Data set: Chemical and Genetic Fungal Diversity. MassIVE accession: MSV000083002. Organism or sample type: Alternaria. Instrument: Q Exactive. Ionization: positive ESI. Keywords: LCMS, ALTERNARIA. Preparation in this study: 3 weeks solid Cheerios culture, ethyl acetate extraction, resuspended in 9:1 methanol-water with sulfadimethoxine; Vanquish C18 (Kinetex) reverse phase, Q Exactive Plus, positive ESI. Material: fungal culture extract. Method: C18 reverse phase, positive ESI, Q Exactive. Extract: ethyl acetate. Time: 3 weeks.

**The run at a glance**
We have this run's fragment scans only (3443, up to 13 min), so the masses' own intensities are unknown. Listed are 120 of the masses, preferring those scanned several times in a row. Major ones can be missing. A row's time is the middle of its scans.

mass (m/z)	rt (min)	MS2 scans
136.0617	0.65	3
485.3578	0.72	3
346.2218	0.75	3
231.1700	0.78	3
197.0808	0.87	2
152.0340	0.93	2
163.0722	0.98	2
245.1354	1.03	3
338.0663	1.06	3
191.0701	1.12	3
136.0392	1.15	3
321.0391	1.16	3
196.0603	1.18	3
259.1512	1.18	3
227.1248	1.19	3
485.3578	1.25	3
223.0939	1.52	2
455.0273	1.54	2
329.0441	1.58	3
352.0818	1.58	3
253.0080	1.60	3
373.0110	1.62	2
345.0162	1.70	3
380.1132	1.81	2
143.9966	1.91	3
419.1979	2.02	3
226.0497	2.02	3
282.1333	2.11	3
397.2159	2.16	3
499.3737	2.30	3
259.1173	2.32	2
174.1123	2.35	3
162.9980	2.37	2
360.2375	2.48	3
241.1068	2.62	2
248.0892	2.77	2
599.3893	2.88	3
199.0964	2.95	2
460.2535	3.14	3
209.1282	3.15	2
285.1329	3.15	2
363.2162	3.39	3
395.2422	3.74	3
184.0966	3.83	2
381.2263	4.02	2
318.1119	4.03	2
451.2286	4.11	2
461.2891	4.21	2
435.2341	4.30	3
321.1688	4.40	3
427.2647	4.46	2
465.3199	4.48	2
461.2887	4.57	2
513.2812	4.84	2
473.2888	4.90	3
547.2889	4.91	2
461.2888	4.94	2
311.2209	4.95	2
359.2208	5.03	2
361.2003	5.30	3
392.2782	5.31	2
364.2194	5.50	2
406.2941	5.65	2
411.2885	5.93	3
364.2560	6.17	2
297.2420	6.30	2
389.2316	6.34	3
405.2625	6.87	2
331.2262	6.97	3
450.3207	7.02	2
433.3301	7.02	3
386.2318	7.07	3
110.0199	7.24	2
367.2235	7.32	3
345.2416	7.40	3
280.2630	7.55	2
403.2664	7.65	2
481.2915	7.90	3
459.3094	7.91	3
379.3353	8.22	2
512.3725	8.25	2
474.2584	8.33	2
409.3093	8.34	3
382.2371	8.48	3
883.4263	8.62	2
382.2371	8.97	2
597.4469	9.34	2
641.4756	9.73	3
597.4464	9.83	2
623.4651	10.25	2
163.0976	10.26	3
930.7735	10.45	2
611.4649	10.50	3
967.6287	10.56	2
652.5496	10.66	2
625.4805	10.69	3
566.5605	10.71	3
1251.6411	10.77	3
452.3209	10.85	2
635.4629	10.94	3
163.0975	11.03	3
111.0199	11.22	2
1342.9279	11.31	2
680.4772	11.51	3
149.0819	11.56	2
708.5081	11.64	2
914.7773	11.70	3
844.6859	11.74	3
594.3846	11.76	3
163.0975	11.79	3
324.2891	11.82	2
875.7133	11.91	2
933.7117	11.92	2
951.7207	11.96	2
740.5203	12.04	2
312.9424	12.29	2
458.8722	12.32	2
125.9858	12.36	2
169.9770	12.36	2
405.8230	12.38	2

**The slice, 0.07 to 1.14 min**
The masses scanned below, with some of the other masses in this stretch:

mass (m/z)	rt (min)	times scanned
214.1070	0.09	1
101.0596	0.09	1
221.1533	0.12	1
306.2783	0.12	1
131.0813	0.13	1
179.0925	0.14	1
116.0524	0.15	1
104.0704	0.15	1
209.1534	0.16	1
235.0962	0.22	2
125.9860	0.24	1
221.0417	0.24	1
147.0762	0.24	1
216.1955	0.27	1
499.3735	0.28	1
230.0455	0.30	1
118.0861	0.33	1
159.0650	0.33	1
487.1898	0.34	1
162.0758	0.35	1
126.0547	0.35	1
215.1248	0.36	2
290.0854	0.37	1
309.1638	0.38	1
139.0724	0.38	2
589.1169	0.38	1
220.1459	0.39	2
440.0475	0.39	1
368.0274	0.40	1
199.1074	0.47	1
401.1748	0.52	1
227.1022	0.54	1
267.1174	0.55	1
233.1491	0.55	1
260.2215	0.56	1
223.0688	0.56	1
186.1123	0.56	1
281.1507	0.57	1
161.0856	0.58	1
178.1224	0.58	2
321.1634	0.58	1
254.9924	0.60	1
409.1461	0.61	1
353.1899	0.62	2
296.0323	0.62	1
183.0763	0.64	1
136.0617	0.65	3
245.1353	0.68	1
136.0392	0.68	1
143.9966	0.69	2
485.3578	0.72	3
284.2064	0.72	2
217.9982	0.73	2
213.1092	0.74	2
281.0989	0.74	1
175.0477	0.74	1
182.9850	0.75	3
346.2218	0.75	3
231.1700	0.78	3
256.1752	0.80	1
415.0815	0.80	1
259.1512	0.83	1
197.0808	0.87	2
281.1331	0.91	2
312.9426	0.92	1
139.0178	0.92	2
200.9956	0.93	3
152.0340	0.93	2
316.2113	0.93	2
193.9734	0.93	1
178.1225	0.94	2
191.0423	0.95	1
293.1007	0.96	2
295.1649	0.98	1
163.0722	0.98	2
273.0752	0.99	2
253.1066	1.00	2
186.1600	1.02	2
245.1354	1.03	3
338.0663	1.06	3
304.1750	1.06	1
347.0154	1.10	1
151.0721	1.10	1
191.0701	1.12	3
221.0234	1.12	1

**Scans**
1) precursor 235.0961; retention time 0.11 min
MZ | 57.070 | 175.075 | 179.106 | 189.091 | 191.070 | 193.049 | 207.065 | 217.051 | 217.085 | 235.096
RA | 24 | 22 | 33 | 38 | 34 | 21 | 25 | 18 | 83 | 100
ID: Ion C13H15O4+, likely [M+H]+ of C13H14O4; structure open. (p = 0.81).
Fragment ions:
  m/z 57.070 C4H9+
  m/z 175.075 C11H11O2+ loss of C2H4O2
  m/z 179.106 C11H15O2+ loss of C2O2
  m/z 189.091 C12H13O2+ loss of CH2O2
  m/z 191.070 C11H11O3+ loss of C2H4O
  m/z 193.049 C10H9O4+ loss of C3H6
  m/z 207.065 C11H11O4+ loss of C2H4
  m/z 217.085 C13H13O3+ loss of H2O
  m/z 235.096 C13H15O4+ (precursor)

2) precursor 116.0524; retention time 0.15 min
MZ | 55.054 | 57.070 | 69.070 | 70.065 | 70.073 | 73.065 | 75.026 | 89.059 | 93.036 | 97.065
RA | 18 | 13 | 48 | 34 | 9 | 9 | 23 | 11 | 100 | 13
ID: Tentative composition C5H10NS+. (p = 0.69).
Fragment ions:
  m/z 55.054 C4H7+ loss of CH3NS
  m/z 57.070 C4H9+ loss of CHNS
  m/z 69.070 C5H9+ loss of HNS
  m/z 70.065 C4H8N+ loss of CH2S
  m/z 75.026 C3H7S+ loss of C2H3N
Possible structures for C5H9NS [M+H]+ (probability):
  Butyl isothiocyanate, CCCCN=C=S (7%)
  Isobutyl isothiocyanate, CC(C)CN=C=S (4%)
  something else (89%)

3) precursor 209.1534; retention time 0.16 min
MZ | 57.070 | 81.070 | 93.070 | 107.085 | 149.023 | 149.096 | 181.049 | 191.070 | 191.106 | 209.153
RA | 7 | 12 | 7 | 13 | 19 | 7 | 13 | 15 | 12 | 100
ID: Tentative composition C13H21O2+. (p = 0.86).
Fragment ions:
  m/z 57.070 C4H9+
  m/z 81.070 C6H9+
  m/z 93.070 C7H9+
  m/z 107.085 C8H11+
  m/z 149.096 C10H13O+ loss of C3H8O
  m/z 209.153 C13H21O2+ (precursor)

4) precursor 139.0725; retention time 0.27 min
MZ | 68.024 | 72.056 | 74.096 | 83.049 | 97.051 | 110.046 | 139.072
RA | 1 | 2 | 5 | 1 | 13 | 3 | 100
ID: Composition C4H7N6+; not identified further. May be an in-source fragment. (p = 0.97)

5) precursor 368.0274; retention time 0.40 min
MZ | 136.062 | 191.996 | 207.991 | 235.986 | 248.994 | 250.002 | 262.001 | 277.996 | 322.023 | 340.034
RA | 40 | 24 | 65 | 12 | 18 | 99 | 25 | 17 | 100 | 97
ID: Losses from the precursor: CO to 340.034, CH2O2 to 322.023, C5H8O4 to 235.986, C6H8O6 to 191.996. Small ions: 136.062 C5H6N5+. Possible markers: 136.062 (protonated adenine). Candidate ion formulas, none certain: C14H11ClN3O7+ 0.31.

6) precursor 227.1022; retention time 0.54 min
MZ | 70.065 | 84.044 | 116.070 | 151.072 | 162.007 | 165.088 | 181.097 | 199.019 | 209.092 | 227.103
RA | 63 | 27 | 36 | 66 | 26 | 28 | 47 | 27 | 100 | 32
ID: Ion C10H15N2O4+, likely [M+H]+ of C10H14N2O4; structure open. (p = 0.86). Likely class: Carboxylic acids and derivatives.
Fragment ions:
  m/z 70.065 C4H8N+
  m/z 84.044 C4H6NO+
  m/z 116.070 C5H10NO2+
  m/z 181.097 C9H13N2O2+ loss of CH2O2
  m/z 209.092 C10H13N2O3+ loss of H2O
  m/z 227.103 C10H15N2O4+ (precursor)
Possible structures for C10H14N2O4 [M+H]+ (probability):
  PyroGlu-Pro, O=C1CCC(C(=O)N2CCCC2C(=O)O)N1 (10%)
  Cyclo(Pro-Glu), O=C(O)CCC1NC(=O)C2CCCN2C1=O (4%)
  something else (86%)

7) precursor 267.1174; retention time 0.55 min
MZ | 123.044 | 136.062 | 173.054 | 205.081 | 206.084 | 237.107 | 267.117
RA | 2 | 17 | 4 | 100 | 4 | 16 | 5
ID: Ion C8H16N6NaO3+, likely [M+Na]+ of C8H16N6O3; structure open. (p = 0.79).
Fragment ions:
  m/z 136.062 C5H6N5+
  m/z 205.081 C6H10N6NaO+ loss of C2H6O2
  m/z 237.107 C7H14N6NaO2+ loss of CH2O
  m/z 267.117 C8H16N6NaO3+ (precursor)
Possible structures for C8H16N6O3 [M+Na]+ (probability):
  COCN(COC)c1nc(N)nc(NCO)n1 (47%)
  COCNc1nc(NCO)nc(NCOC)n1 (10%)
  COCNc1nc(N)nc(N(CO)COC)n1 (5%)
  something else (38%)

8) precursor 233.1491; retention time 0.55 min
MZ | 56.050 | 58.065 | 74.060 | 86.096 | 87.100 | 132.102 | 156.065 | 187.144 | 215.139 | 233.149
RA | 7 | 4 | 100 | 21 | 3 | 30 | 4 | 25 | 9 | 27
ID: Ion C10H21N2O4+, likely [M+H]+ of C10H20N2O4; structure open. (p = 0.97). Likely class: Carboxylic acids and derivatives.
Fragment ions:
  m/z 56.050 C3H6N+
  m/z 58.065 C3H8N+
  m/z 74.060 C3H8NO+
  m/z 86.096 C5H12N+
  m/z 132.102 C6H14NO2+
  m/z 156.065 C7H10NO3+
  m/z 187.144 C9H19N2O2+ loss of CH2O2
  m/z 215.139 C10H19N2O3+ loss of H2O
  m/z 233.149 C10H21N2O4+ (precursor)

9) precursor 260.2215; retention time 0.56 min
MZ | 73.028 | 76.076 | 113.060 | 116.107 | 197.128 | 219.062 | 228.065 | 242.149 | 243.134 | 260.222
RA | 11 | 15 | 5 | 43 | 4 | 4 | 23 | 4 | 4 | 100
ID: Small ions: 116.107 C6H14NO+, 76.076 C3H10NO+, 73.028 C3H5O2+.

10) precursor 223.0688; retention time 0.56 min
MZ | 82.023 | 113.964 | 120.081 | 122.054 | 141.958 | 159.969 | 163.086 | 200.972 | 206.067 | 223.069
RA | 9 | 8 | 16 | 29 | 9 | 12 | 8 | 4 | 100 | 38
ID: Composition C8H12N2NaO4+; not identified further. This ion alone may not settle the call.

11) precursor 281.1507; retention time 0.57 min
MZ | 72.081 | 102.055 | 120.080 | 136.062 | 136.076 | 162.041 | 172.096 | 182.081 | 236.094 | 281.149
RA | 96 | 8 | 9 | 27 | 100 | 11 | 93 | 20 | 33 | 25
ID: Ion C14H21N2O4+, likely [M+H]+ of C14H20N2O4; structure open. (p = 0.73).
Fragment ions:
  m/z 72.081 C4H10N+
  m/z 102.055 C4H8NO2+
  m/z 120.080 C8H10N+
  m/z 136.076 C8H10NO+
  m/z 162.041 C8H6N2O2+•
  m/z 172.096 C8H14NO3+
  m/z 182.081 C9H12NO3+ loss of C5H9NO
  m/z 281.149 C14H21N2O4+ (precursor)

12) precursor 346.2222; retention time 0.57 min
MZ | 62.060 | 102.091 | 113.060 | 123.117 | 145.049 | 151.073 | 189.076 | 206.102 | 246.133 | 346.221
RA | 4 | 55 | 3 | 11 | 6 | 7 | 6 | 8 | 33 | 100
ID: Ion C17H32NO6+, likely [M+H]+ of C17H31NO6; structure open. (p = 0.97).
Fragment ions:
  m/z 62.060 C2H8NO+
  m/z 102.091 C5H12NO+
  m/z 113.060 C6H9O2+
  m/z 123.117 C9H15+
  m/z 145.049 C6H9O4+
  m/z 189.076 C8H13O5+
  m/z 206.102 C8H16NO5+
  m/z 246.133 C11H20NO5+
  m/z 346.221 C17H32NO6+ (precursor)
Possible structures for C17H31NO6 [M+H]+ (probability):
  CC1(C)CC(O)CC(C)(C)N1CCOC(=O)CCC(=O)OCCO (in silico) (16%)
  COC(=O)CC(OCCN1C(C)(C)CC(O)CC1(C)C)C(=O)OC (3%)
  something else (81%)

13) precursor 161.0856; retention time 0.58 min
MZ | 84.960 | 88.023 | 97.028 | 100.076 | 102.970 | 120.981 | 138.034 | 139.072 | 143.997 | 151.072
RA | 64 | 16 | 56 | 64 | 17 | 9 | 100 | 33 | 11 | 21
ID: Small ions: 100.076 C5H10NO+.

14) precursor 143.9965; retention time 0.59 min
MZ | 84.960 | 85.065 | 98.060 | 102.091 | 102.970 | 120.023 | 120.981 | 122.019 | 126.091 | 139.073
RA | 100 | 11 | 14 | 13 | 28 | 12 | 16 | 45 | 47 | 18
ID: Unassigned.

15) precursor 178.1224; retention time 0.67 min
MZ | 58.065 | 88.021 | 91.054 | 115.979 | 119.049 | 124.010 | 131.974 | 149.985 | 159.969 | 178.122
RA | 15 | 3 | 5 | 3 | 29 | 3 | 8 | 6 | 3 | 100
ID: Composition C11H16NO+; not identified further. (p = 0.99).
Fragment ions:
  m/z 58.065 C3H8N+
  m/z 91.054 C7H7+ loss of C4H9NO
  m/z 119.049 C8H7O+ loss of C3H9N
  m/z 178.122 C11H16NO+ (precursor)
Possible structures for C11H16NO [M]+ (probability):
  (2-formylphenyl)methyl-trimethylazanium, C[N+](C)(C)Cc1ccccc1C=O (18%)
  trimethyl(phenacyl)azanium, C[N+](C)(C)CC(=O)c1ccccc1 (5%)
  (3-formylphenyl)methyl-trimethylazanium, C[N+](C)(C)Cc1cccc(C=O)c1 (5%)
  something else (72%)

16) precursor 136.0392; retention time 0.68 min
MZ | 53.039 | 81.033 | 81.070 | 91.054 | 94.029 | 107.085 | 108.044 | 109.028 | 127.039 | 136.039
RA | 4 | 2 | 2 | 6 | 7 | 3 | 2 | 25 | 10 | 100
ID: Composition C7H6NO2+; not identified further. (p = 0.98).
Fragment ions:
  m/z 53.039 C4H5+ loss of C3HNO2
  m/z 81.033 C5H5O+ loss of C2HNO
  m/z 94.029 C5H4NO+ loss of C2H2O
  m/z 108.044 C6H6NO+ loss of CO
  m/z 109.028 C6H5O2+ loss of HCN
  m/z 136.039 C7H6NO2+ (precursor)

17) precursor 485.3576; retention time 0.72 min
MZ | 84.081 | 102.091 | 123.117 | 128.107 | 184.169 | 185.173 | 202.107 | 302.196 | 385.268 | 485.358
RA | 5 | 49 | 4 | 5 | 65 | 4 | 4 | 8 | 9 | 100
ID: Ion C26H49N2O6+, likely [M+H]+ of C26H48N2O6; structure open. (p = 0.98). Likely class: Piperidines.
Fragment ions:
  m/z 84.081 C5H10N+
  m/z 102.091 C5H12NO+
  m/z 123.117 C9H15+
  m/z 128.107 C7H14NO+
  m/z 184.169 C11H22NO+
  m/z 202.107 C9H16NO4+
  m/z 302.196 C15H28NO5+
  m/z 385.268 C20H37N2O5+
  m/z 485.358 C26H49N2O6+ (precursor)
Possible structures for C26H48N2O6 [M+H]+ (probability):
  CC1(C)CC(OC(=O)CCC(=O)OC2CC(C)(C)N(CCO)C(C)(C)C2)CC(C)(C)N1CCO (49%)
  CCON1C(C)(C)CC(OC(=O)CCC(=O)OC2CC(C)(C)N(OCC)C(C)(C)C2)CC1(C)C (5%)
  something else (46%)

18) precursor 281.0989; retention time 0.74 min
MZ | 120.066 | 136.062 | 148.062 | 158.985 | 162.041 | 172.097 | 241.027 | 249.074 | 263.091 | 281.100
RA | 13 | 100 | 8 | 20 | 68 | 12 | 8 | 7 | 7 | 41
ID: [M+H]+ of C10H12N6O4; best candidate, uncertain: 3-hydroxy-2-(7H-purin-6-ylcarbamoylamino)butanoic acid, CC(O)C(NC(=O)Nc1ncnc2nc[nH]c12)C(=O)O. (p = 0.61).
Fragment ions:
  m/z 120.066 C4H10NO3+
  m/z 136.062 C5H6N5+
  m/z 148.062 C6H6N5+
  m/z 162.041 C6H4N5O+
  m/z 281.100 C10H13N6O4+ (precursor)
Possible structures for C10H12N6O4 [M+H]+ (probability):
  3-hydroxy-2-(7H-purin-6-ylcarbamoylamino)butanoic acid, CC(O)C(NC(=O)Nc1ncnc2nc[nH]c12)C(=O)O (61%)
  something else (39%)

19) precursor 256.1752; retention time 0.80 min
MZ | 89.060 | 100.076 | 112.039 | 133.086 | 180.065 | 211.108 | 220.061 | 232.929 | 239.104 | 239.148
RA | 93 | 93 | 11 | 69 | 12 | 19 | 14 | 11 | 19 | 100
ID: Composition C10H26NO6+; not identified further. (p = 0.96).
Fragment ions:
  m/z 89.060 C4H9O2+
  m/z 133.086 C6H13O3+
  m/z 239.148 C10H23O6+ loss of NH3

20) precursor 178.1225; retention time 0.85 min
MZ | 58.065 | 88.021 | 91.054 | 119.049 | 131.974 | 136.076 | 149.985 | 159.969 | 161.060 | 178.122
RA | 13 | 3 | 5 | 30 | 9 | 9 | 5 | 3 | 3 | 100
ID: Composition C11H16NO+; not identified further. (p = 0.99).
Fragment ions:
  m/z 58.065 C3H8N+
  m/z 91.054 C7H7+ loss of C4H9NO
  m/z 119.049 C8H7O+ loss of C3H9N
  m/z 136.076 C8H10NO+ loss of C3H6
  m/z 178.122 C11H16NO+ (precursor)
Possible structures for C11H16NO [M]+ (probability):
  (2-formylphenyl)methyl-trimethylazanium, C[N+](C)(C)Cc1ccccc1C=O (18%)
  trimethyl(phenacyl)azanium, C[N+](C)(C)CC(=O)c1ccccc1 (5%)
  (3-formylphenyl)methyl-trimethylazanium, C[N+](C)(C)Cc1cccc(C=O)c1 (5%)
  something else (72%)

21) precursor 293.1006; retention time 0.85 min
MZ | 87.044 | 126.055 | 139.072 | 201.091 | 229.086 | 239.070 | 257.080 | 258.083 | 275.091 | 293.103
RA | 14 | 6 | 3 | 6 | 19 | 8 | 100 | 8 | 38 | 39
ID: Tentative: Altenuene (C15H16O6, [M+H]+), COc1cc(O)c2c(c1)C1=CC(O)C(O)CC1(C)OC2=O, or a close isomer. Compound class: Benzopyrans.
Fragment ions:
  m/z 201.091 C13H13O2+ loss of C2H4O4
  m/z 229.086 C14H13O3+ loss of CH2O2 + H2O
  m/z 239.070 C15H11O3+ loss of 3 H2O
  m/z 257.080 C15H13O4+ loss of 2 H2O
  m/z 275.091 C15H15O5+ loss of H2O
  m/z 293.103 C15H17O6+ (precursor)

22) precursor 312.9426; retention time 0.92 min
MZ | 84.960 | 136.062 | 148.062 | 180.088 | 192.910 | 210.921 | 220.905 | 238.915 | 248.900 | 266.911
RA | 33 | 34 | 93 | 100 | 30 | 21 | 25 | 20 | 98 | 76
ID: Likely inorganic or metal-containing ion. (p = 0.80)

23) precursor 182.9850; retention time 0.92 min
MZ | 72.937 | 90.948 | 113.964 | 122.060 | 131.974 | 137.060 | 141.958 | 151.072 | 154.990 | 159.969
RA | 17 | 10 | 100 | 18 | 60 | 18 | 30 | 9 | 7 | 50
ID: Likely inorganic or metal-containing ion. (p = 0.80)

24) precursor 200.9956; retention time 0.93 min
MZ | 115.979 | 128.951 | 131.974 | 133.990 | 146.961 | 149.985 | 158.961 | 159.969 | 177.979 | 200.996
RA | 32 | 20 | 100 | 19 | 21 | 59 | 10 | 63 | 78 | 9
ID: Likely inorganic or metal-containing ion. (p = 0.80)

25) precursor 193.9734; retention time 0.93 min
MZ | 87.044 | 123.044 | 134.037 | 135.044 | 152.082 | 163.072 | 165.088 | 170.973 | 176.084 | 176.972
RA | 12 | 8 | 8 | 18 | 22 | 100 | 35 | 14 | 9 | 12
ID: Unknown.

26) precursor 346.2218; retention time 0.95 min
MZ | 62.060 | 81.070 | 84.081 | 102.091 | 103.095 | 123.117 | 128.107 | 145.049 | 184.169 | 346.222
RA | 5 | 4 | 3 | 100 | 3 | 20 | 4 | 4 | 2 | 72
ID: Composition C17H32NO6+; not identified further. (p = 0.99).
Fragment ions:
  m/z 62.060 C2H8NO+
  m/z 81.070 C6H9+
  m/z 102.091 C5H12NO+
  m/z 123.117 C9H15+
  m/z 346.222 C17H32NO6+ (precursor)

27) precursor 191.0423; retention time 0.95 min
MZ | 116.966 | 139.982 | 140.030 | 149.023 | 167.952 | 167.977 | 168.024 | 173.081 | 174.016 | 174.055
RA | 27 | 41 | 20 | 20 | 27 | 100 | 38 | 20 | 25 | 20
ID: Composition C7H8N2NaO3+; not identified further. This ion alone may not settle the call.

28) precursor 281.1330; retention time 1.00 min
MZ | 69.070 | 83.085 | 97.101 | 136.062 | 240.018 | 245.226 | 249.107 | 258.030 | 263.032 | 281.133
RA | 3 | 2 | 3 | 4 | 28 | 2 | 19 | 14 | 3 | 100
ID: Composition C9H18N6NaO3+; not identified further. This ion alone may not settle the call.

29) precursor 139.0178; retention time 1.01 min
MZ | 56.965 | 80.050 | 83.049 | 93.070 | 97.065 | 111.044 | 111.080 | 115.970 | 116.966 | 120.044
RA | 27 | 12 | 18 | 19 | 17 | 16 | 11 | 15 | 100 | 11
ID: Unassigned.

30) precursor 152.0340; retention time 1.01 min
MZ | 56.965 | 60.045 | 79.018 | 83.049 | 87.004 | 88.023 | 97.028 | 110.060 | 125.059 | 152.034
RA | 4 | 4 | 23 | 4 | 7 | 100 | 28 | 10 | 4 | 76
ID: Tentative composition C7H6NO3+. This ion alone may not settle the call.

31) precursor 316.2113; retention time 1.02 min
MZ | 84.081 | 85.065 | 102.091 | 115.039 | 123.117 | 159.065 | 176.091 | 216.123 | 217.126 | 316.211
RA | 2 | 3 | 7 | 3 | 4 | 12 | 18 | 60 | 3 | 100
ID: [M+H]+ of C16H29NO5; best candidate, uncertain: COC(=O)CCC(=O)OCCN1C(C)(C)CC(O)CC1(C)C. (p = 0.66).
Fragment ions:
  m/z 85.065 C5H9O+
  m/z 102.091 C5H12NO+
  m/z 115.039 C5H7O3+
  m/z 123.117 C9H15+
  m/z 159.065 C7H11O4+
  m/z 176.091 C7H14NO4+
  m/z 216.123 C10H18NO4+
  m/z 316.211 C16H30NO5+ (precursor)
Possible structures for C16H29NO5 [M+H]+ (probability):
  COC(=O)CCC(=O)OCCN1C(C)(C)CC(O)CC1(C)C (66%)
  C=C(CC(=O)OC)OOCCN1C(C)(C)CC(O)CC1(C)C (6%)
  COC(=O)CCC(=O)OCCN1C(C)(C)CCC(O)C1(C)C (3%)
  something else (25%)

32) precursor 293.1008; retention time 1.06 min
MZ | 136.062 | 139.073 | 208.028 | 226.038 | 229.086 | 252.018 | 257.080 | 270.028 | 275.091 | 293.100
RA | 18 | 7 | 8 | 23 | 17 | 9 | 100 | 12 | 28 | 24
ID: [M+H]+ of C15H16O6; a weak lead is Altenuene, COc1cc(O)c2c(c1)C1=CC(O)C(O)CC1(C)OC2=O or something close to it. A better scan would help confirm this. (p = 0.54).
Fragment ions:
  m/z 229.086 C14H13O3+ loss of CH2O2 + H2O
  m/z 257.080 C15H13O4+ loss of 2 H2O
  m/z 275.091 C15H15O5+ loss of H2O
  m/z 293.100 C15H17O6+ (precursor)
Possible structures for C15H16O6 [M+H]+ (probability):
  Altenuene, COc1cc(O)c2c(c1)C1=CC(O)C(O)CC1(C)OC2=O (44%)
  something else (56%)

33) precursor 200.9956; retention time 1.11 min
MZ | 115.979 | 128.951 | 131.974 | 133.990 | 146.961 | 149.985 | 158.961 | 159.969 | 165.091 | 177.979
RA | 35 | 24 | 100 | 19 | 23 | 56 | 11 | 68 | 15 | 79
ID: Likely inorganic or metal-containing ion. (p = 0.80)

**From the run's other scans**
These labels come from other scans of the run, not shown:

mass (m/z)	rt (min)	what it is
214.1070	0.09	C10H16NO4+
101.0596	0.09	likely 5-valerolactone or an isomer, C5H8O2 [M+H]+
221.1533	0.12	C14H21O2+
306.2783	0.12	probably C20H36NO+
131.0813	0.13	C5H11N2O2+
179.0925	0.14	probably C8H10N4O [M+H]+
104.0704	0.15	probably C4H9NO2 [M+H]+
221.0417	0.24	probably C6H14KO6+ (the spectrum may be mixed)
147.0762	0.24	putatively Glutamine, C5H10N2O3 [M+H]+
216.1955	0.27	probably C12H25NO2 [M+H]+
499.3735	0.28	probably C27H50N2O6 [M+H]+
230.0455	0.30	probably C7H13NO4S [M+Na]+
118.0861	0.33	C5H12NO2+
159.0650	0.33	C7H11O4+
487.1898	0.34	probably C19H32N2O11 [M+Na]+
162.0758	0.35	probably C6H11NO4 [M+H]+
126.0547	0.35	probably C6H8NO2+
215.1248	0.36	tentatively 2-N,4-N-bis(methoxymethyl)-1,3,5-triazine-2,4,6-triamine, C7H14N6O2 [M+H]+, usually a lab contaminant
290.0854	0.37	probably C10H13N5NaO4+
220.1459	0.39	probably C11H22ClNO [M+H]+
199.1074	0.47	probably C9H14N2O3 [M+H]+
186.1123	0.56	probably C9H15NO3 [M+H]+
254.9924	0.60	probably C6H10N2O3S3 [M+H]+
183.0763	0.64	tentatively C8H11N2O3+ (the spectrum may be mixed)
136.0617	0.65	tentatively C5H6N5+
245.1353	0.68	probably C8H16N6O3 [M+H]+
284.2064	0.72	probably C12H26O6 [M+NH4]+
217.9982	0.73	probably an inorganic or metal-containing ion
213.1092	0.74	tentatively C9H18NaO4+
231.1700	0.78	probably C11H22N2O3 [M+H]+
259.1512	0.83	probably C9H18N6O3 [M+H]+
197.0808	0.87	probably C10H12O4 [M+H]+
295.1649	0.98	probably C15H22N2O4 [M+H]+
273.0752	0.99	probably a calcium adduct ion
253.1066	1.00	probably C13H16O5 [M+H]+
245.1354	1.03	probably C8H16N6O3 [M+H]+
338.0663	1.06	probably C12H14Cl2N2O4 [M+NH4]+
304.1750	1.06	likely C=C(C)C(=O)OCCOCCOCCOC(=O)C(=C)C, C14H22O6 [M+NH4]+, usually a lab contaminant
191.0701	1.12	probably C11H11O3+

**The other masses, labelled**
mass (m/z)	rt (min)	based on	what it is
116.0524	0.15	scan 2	tentatively C5H10NS+
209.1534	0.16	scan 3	tentatively C13H21O2+
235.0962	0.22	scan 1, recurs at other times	probably C13H14O4 [M+H]+ (perhaps background, or a peak's tail)
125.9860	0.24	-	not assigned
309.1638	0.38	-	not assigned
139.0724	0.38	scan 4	C4H7N6+
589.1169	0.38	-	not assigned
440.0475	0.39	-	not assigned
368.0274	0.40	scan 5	not assigned
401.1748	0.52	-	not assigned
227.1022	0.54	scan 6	probably C10H14N2O4 [M+H]+
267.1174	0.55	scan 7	probably C8H16N6O3 [M+Na]+
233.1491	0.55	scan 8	probably C10H20N2O4 [M+H]+
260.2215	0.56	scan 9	not assigned
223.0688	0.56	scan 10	probably C8H12N2NaO4+
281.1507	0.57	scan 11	probably C14H20N2O4 [M+H]+
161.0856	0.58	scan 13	not assigned
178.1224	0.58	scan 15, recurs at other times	C11H16NO+ (perhaps background, or a peak's tail)
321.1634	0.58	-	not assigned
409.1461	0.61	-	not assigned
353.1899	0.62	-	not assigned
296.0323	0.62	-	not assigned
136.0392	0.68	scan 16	C7H6NO2+
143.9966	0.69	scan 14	not assigned
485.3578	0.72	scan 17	probably C26H48N2O6 [M+H]+
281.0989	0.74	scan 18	tentatively 3-hydroxy-2-(7H-purin-6-ylcarbamoylamino)butanoic acid, C10H12N6O4 [M+H]+
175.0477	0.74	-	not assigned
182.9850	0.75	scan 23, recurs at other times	probably an inorganic or metal-containing ion (perhaps background, or a peak's tail)
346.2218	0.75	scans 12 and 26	probably C17H31NO6 [M+H]+
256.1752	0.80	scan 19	C10H26NO6+
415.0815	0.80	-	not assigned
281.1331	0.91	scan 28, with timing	probably [M+Na]+ of the molecule that gives 259.1512 (C9H18N6O3)
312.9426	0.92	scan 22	probably an inorganic or metal-containing ion
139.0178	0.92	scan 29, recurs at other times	not assigned (perhaps background, or a peak's tail)
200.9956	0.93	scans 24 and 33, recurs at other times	probably an inorganic or metal-containing ion (perhaps background, or a peak's tail)
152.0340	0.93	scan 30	tentatively C7H6NO3+
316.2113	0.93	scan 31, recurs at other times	tentatively COC(=O)CCC(=O)OCCN1C(C)(C)CC(O)CC1(C)C, C16H29NO5 [M+H]+, usually a lab contaminant (perhaps background, or a peak's tail)
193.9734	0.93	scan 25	not assigned
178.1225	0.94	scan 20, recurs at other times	C11H16NO+ (perhaps background, or a peak's tail)
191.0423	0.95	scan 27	probably C7H8N2NaO3+
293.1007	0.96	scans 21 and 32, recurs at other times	tentatively Altenuene or an isomer, C15H16O6 [M+H]+ (perhaps background, or a peak's tail)
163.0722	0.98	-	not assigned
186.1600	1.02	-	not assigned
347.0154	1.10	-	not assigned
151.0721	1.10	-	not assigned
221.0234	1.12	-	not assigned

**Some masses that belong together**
- At 0.83 min, 2 masses probably come from one molecule, C9H18N6O3: 259.1512 [M+H]+ and 281.1331 [M+Na]+.